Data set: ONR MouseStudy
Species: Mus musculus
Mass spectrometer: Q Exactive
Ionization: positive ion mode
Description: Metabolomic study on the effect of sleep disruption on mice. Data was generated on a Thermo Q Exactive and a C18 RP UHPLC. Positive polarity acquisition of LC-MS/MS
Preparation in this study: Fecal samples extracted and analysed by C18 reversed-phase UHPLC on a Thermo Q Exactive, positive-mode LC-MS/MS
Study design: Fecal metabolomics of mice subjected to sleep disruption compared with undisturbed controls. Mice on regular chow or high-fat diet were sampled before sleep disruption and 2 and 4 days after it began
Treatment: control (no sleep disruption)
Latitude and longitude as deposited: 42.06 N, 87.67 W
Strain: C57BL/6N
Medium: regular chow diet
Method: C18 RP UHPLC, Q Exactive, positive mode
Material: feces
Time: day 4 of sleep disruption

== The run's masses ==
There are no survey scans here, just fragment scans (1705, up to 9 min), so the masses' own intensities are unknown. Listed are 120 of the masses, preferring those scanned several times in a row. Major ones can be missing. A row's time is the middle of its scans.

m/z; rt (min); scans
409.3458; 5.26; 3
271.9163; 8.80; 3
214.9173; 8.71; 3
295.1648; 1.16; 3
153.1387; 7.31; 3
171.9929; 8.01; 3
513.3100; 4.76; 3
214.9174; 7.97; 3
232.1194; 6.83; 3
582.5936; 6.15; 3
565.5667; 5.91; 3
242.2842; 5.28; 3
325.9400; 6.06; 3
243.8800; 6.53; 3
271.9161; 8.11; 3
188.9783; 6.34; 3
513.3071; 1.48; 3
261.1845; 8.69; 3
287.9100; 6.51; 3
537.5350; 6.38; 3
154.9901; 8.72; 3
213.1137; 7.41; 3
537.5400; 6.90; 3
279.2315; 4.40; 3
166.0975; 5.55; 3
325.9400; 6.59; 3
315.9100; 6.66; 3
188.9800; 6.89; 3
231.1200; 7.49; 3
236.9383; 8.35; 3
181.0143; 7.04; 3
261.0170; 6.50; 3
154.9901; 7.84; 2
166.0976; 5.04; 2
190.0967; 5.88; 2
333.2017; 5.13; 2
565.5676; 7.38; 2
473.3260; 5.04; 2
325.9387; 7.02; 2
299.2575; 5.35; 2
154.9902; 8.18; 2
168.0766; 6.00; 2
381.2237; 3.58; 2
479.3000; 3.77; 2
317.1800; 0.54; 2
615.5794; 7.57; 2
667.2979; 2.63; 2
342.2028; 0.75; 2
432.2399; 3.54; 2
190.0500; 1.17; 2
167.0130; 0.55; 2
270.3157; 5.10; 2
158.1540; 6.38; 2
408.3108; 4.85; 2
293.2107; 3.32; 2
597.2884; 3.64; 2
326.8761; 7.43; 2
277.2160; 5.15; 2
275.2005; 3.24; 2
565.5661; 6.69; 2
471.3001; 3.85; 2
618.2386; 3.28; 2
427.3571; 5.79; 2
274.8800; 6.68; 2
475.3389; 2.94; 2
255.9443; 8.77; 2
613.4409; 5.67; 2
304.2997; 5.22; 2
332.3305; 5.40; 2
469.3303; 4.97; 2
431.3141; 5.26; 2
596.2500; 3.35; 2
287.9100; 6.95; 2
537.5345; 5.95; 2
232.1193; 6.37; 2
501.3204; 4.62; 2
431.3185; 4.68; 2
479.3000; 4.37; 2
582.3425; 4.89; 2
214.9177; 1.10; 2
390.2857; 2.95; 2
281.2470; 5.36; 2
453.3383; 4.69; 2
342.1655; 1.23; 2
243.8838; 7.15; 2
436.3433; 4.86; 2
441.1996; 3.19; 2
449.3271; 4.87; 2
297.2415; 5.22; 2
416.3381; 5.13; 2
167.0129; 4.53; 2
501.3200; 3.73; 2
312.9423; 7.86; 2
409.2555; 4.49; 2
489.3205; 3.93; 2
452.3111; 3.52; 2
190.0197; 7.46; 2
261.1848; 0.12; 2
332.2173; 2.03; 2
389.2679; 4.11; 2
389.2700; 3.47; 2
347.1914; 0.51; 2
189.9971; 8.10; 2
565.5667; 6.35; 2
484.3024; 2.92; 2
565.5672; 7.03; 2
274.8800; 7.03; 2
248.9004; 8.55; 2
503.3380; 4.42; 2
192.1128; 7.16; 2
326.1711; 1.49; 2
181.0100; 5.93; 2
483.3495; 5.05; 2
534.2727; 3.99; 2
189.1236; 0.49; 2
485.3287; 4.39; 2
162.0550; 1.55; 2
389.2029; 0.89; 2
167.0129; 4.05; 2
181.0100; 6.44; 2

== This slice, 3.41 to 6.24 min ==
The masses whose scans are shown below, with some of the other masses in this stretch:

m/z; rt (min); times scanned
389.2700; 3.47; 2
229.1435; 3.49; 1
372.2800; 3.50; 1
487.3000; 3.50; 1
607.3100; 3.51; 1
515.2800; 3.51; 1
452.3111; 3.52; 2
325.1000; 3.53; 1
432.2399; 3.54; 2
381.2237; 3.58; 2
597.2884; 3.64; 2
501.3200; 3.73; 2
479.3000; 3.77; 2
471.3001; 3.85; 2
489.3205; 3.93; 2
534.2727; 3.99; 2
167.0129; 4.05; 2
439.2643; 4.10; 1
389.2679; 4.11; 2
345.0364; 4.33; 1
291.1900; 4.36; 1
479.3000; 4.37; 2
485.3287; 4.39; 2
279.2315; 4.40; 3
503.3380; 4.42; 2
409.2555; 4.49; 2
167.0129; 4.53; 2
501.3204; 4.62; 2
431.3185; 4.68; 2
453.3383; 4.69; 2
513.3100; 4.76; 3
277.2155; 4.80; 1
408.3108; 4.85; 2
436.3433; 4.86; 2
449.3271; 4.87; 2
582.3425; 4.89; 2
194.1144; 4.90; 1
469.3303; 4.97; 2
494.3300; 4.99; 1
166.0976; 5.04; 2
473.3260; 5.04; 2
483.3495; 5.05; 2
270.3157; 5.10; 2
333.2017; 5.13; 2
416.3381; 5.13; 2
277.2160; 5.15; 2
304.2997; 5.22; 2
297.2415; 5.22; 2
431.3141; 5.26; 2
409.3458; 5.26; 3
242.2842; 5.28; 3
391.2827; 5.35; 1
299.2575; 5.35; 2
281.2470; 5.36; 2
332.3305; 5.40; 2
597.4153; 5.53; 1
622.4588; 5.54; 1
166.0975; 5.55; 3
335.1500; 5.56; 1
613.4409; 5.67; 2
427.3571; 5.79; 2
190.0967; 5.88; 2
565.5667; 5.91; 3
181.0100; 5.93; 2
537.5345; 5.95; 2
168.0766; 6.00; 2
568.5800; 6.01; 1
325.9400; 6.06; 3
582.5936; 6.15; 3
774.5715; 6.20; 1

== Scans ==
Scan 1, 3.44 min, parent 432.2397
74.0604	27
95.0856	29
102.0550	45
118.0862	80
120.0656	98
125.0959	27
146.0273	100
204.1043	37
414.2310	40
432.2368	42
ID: Ion formula probably C21H38NO6S+. This scan alone may not settle the call.
Peaks:
  432.2368 = C21H38NO6S+ (precursor)
  414.2310 = C21H36NO5S+ loss of H2O
  204.1043 = C9H18NO2S+
  146.0273 = C5H8NO2S+
  125.0959 = C8H13O+
  120.0656 = C4H10NO3+
  118.0862 = C5H12NO2+
  102.0550 = C4H8NO2+
  95.0856 = C7H11+
  74.0604 = C3H8NO+

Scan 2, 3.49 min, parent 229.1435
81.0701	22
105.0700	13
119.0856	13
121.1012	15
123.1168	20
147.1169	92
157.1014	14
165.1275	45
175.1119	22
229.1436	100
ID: Probably FA 12:2;O2, C12H20O4, as [M+H]+.
Peaks:
  229.1436 = C12H21O4+ (precursor)
  175.1119 = C12H15O+ loss of 3 H2O
  165.1275 = C11H17O+ loss of CH2O2 + H2O
  157.1014 = C12H13+
  147.1169 = C11H15+
  123.1168 = C9H15+ loss of C3H6O4
  121.1012 = C9H13+ loss of C3H8O4
  119.0856 = C9H11+
  105.0700 = C8H9+
  81.0701 = C6H9+ loss of C6H12O4

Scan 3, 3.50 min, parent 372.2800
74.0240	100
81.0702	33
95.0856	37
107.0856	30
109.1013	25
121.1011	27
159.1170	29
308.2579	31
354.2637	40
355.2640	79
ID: By mass alone: 159.1170 C12H15+, 121.1011 C9H13+, 109.1013 C8H13+, 107.0856 C8H11+, 95.0856 C7H11+, 81.0702 C6H9+, 74.0240 C2H4NO2+. No formula scored well. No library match.

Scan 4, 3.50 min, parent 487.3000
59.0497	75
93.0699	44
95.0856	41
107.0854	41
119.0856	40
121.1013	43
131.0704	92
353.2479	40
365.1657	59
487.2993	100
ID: By mass alone: 121.1013 C9H13+, 119.0856 C9H11+, 107.0854 C8H11+, 95.0856 C7H11+, 93.0699 C7H9+, 59.0497 C3H7O+. No formula scored well. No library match.

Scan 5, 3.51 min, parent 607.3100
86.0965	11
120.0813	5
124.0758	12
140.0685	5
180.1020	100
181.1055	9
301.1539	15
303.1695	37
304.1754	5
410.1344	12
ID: Likely formula C33H42N4O7 ([M+H]+, ion C33H43N4O7+). Likely class: Tetrapyrroles and derivatives.
Peaks:
  410.1344 = C21H20N3O6+ loss of C12H23NO
  303.1695 = C17H23N2O3+
  301.1539 = C17H21N2O3+
  180.1020 = C10H14NO2+
  124.0758 = C7H10NO+
  120.0813 = C8H10N+
  86.0965 = C5H12N+

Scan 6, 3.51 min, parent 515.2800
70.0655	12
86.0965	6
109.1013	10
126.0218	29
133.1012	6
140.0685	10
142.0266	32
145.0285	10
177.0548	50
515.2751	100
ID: By mass alone: 133.1012 C10H13+, 109.1013 C8H13+, 86.0965 C5H12N+, 70.0655 C4H8N+. Possible markers: 70.0655 (proline immonium). No formula scored well. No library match.

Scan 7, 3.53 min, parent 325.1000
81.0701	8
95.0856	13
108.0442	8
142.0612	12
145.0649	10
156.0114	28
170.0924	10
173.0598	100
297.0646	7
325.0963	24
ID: By mass alone: 95.0856 C7H11+, 81.0701 C6H9+. Tentative formulas, best first: C12H18N2NaO7+ 0.08. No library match.

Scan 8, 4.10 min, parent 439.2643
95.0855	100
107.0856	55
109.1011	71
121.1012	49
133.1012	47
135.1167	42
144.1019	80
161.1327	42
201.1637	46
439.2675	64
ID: By mass alone: 161.1327 C12H17+, 135.1167 C10H15+, 133.1012 C10H13+, 121.1012 C9H13+, 109.1011 C8H13+, 107.0856 C8H11+, 95.0855 C7H11+. No formula scored well. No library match.

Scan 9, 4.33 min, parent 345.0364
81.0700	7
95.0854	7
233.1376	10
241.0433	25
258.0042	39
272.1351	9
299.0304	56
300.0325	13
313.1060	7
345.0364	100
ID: Likely formula C16H12N2O3S2 ([M+H]+, ion C16H13N2O3S2+).
Possible structures for C16H12N2O3S2 [M+H]+ (probability):
  O=C(O)C1CSC(C2=NC3=CC(C=c4cc(O)ccc4=C3)S2)=N1 8%
  COc1ccc2c(ccc3nc(C4=NC(C(=O)O)CS4)sc32)c1 (in silico) 5%
  none of these 87%
Peaks:
  345.0364 = C16H13N2O3S2+ (precursor)
  299.0304 = C15H11N2OS2+ loss of CH2O2
  258.0042 = C13H8NOS2+ loss of C3H5NO2
  241.0433 = C13H9N2OS+ loss of C3H4O2S

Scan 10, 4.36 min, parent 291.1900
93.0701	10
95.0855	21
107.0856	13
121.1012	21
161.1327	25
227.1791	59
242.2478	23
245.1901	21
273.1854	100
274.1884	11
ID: By mass alone: 161.1327 C12H17+, 121.1012 C9H13+, 107.0856 C8H11+, 95.0855 C7H11+, 93.0701 C7H9+. No formula scored well. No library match.

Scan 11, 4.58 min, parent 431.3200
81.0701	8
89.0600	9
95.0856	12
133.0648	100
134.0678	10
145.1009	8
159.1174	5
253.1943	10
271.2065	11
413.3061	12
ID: By mass alone: 159.1174 C12H15+, 145.1009 C11H13+, 95.0856 C7H11+, 89.0600 C4H9O2+, 81.0701 C6H9+. No formula scored well. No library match.

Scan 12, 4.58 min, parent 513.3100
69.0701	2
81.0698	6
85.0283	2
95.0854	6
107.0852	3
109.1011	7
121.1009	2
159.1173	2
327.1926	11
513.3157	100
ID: By mass alone: 159.1173 C12H15+, 121.1009 C9H13+, 109.1011 C8H13+, 107.0852 C8H11+, 95.0854 C7H11+, 85.0283 C4H5O2+, 81.0698 C6H9+, 69.0701 C5H9+. No formula scored well. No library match.

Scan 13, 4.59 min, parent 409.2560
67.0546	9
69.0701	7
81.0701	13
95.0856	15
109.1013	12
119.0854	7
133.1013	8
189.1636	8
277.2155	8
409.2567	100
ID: Neutral losses: C5H8O4 to 277.2155. By mass alone: 133.1013 C10H13+, 119.0854 C9H11+, 109.1013 C8H13+, 95.0856 C7H11+, 81.0701 C6H9+, 69.0701 C5H9+, 67.0546 C5H7+. No formula scored well. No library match.

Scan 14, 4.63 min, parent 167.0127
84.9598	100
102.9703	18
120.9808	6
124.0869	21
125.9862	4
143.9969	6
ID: Probably not a sample metabolite as such: calcium adduct ion, CaC5H7N2O2+.

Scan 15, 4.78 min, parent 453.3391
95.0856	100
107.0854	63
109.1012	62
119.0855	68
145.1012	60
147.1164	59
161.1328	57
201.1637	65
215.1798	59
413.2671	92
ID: By mass alone: 161.1328 C12H17+, 147.1164 C11H15+, 145.1012 C11H13+, 119.0855 C9H11+, 109.1012 C8H13+, 107.0854 C8H11+, 95.0856 C7H11+. No formula scored well. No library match.

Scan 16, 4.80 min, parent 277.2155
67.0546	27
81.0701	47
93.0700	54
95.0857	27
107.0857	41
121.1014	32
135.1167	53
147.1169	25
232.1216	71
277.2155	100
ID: Composition C18H29O2+; not identified further. Likely class: Fatty Acyls.
Peaks:
  277.2155 = C18H29O2+ (precursor)
  147.1169 = C11H15+ loss of C7H14O2
  135.1167 = C10H15+ loss of C8H14O2
  121.1014 = C9H13+ loss of C9H16O2
  107.0857 = C8H11+ loss of C10H18O2
  95.0857 = C7H11+ loss of C11H18O2
  93.0700 = C7H9+ loss of C11H20O2
  81.0701 = C6H9+ loss of C12H20O2
  67.0546 = C5H7+

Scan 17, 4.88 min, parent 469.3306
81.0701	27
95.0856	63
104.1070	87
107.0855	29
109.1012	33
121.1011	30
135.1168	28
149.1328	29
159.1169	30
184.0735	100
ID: By mass alone: 159.1169 C12H15+, 149.1328 C11H17+, 135.1168 C10H15+, 121.1011 C9H13+, 109.1012 C8H13+, 107.0855 C8H11+, 104.1070 C5H14NO+, 95.0856 C7H11+, 81.0701 C6H9+. Possible markers: 104.1070 (choline). Tentative formulas, best first: C22H49N2O6S+ 0.30. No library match.

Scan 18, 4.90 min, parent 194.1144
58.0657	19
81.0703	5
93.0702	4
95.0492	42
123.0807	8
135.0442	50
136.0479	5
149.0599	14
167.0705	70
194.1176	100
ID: By mass alone: 81.0703 C6H9+, 58.0657 C3H8N+. No formula scored well. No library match.

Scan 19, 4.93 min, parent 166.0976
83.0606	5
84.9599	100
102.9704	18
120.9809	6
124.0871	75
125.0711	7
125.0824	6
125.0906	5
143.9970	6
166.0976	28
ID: Ion formula probably C8H12N3O+. Some main peaks are unassigned, so the spectrum may be mixed.

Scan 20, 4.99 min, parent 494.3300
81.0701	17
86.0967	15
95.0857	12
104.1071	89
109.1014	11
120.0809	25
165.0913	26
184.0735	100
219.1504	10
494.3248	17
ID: By mass alone: 120.0809 C8H10N+, 109.1014 C8H13+, 104.1071 C5H14NO+, 95.0857 C7H11+, 86.0967 C5H12N+, 81.0701 C6H9+. Possible markers: 120.0809 (phenylalanine immonium), 104.1071 (choline). No formula scored well. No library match.

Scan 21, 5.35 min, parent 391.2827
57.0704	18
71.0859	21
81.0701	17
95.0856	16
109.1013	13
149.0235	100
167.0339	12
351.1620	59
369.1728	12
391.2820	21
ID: Ion formula probably C24H39O4+.
Peaks:
  391.2820 = C24H39O4+ (precursor)
  167.0339 = C8H7O4+
  149.0235 = C8H5O3+
  109.1013 = C8H13+
  95.0856 = C7H11+
  81.0701 = C6H9+
  71.0859 = C5H11+
  57.0704 = C4H9+

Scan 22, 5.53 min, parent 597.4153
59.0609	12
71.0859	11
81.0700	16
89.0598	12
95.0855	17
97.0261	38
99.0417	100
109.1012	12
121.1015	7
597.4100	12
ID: By mass alone: 121.1015 C9H13+, 109.1012 C8H13+, 95.0855 C7H11+, 89.0598 C4H9O2+, 81.0700 C6H9+, 71.0859 C5H11+, 59.0609 C2H7N2+. No formula scored well. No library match.

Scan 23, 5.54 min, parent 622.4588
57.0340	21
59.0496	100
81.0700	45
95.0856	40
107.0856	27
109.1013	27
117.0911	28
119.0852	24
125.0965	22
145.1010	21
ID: By mass alone: 145.1010 C11H13+, 119.0852 C9H11+, 109.1013 C8H13+, 107.0856 C8H11+, 95.0856 C7H11+, 81.0700 C6H9+, 59.0496 C3H7O+, 57.0340 C3H5O+. Tentative formulas, best first: C36H65NO5P+ 0.17. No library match.

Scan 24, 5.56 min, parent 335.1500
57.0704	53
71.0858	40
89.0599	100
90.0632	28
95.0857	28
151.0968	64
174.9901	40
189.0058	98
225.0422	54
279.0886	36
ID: Neutral losses: C4H8 to 279.0886. By mass alone: 95.0857 C7H11+, 89.0599 C4H9O2+, 71.0858 C5H11+, 57.0704 C4H9+. Possible markers: 89.0599 (polyethylene glycol unit). No formula scored well. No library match.

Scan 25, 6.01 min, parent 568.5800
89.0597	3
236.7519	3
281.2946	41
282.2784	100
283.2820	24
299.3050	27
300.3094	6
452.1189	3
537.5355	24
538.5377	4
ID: Tentatively N-[2-(hexadecanoylamino)ethyl]heptadecanamide, CCCCCCCCCCCCCCCCC(=O)NCCNC(=O)CCCCCCCCCCCCCCC or a related isomer (C35H70N2O2, [M+NH4]+).
Peaks:
  537.5355 = C34H69N2O2+ loss of CH5N
  299.3050 = C18H39N2O+
  282.2784 = C18H36NO+
  281.2946 = C18H37N2+

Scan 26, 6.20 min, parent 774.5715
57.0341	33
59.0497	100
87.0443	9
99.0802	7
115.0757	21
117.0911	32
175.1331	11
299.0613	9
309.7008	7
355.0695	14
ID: By mass alone: 87.0443 C4H7O2+, 59.0497 C3H7O+, 57.0341 C3H5O+. No formula scored well. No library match.

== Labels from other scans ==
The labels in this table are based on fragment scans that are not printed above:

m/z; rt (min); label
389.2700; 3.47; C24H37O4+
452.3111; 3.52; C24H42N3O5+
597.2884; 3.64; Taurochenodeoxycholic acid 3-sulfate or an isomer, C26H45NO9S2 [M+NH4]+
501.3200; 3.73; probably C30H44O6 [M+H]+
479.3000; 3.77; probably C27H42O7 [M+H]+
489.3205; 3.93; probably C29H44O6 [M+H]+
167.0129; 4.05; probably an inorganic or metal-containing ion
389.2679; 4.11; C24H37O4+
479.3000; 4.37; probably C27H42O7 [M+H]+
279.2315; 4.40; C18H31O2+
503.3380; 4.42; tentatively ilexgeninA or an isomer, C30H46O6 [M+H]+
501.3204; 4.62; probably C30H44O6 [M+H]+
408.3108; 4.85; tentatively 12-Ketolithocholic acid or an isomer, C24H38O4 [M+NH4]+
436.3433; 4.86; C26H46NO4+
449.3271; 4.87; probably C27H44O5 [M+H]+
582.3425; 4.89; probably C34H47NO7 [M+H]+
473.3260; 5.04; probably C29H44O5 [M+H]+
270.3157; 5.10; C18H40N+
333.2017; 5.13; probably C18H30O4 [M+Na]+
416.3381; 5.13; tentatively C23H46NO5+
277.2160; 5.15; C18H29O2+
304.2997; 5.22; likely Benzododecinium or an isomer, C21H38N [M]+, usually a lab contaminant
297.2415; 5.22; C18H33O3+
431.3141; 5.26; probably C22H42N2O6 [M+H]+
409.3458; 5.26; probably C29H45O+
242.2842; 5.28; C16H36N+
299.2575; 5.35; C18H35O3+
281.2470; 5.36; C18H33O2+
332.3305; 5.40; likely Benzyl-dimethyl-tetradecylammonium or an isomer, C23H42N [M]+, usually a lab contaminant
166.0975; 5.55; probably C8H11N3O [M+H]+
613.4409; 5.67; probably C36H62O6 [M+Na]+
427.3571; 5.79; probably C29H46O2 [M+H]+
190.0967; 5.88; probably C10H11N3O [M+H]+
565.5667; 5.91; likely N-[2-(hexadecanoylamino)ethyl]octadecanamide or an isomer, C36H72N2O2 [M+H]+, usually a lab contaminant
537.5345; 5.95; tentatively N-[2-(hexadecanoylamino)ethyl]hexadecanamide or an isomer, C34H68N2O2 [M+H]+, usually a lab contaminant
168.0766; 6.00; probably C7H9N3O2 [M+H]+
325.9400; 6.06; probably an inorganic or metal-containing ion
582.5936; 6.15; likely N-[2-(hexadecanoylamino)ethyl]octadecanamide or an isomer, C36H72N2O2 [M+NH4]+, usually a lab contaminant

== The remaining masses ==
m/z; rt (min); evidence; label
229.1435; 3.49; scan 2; likely FA 12:2;O2, C12H20O4 [M+H]+
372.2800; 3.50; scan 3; unassigned
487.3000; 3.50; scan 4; unassigned
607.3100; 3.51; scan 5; probably C33H42N4O7 [M+H]+
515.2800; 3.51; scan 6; unassigned
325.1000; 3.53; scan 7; unassigned
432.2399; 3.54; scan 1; tentatively C21H38NO6S+
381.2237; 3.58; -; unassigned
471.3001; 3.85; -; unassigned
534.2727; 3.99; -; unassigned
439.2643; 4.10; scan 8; unassigned
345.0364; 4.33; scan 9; probably C16H12N2O3S2 [M+H]+
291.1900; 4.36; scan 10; unassigned
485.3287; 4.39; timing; probably [M+H-H2O]+ of the molecule that gives 503.3380 (tentatively ilexgeninA or an isomer)
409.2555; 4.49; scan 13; unassigned
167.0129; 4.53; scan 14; probably a calcium adduct ion
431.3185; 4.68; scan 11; unassigned
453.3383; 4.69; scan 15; unassigned
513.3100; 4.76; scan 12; unassigned
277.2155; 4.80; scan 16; C18H29O2+
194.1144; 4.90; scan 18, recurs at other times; unassigned (perhaps background, or a peak's tail)
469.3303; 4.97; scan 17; unassigned
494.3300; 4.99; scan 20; unassigned
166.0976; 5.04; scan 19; tentatively C8H12N3O+ (the spectrum may be mixed)
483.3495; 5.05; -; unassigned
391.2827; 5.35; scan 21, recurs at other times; tentatively C24H39O4+ (perhaps background, or a peak's tail)
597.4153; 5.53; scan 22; unassigned
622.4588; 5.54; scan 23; unassigned
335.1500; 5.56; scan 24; unassigned
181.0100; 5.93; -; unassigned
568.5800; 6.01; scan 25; tentatively N-[2-(hexadecanoylamino)ethyl]heptadecanamide or an isomer, C35H70N2O2 [M+NH4]+, usually a lab contaminant
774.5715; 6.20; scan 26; unassigned

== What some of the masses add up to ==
- At 4.42 min, 2 masses probably come from one molecule, tentatively ilexgeninA or an isomer (C30H46O6): 503.3380 [M+H]+ and 485.3287 [M+H-H2O]+.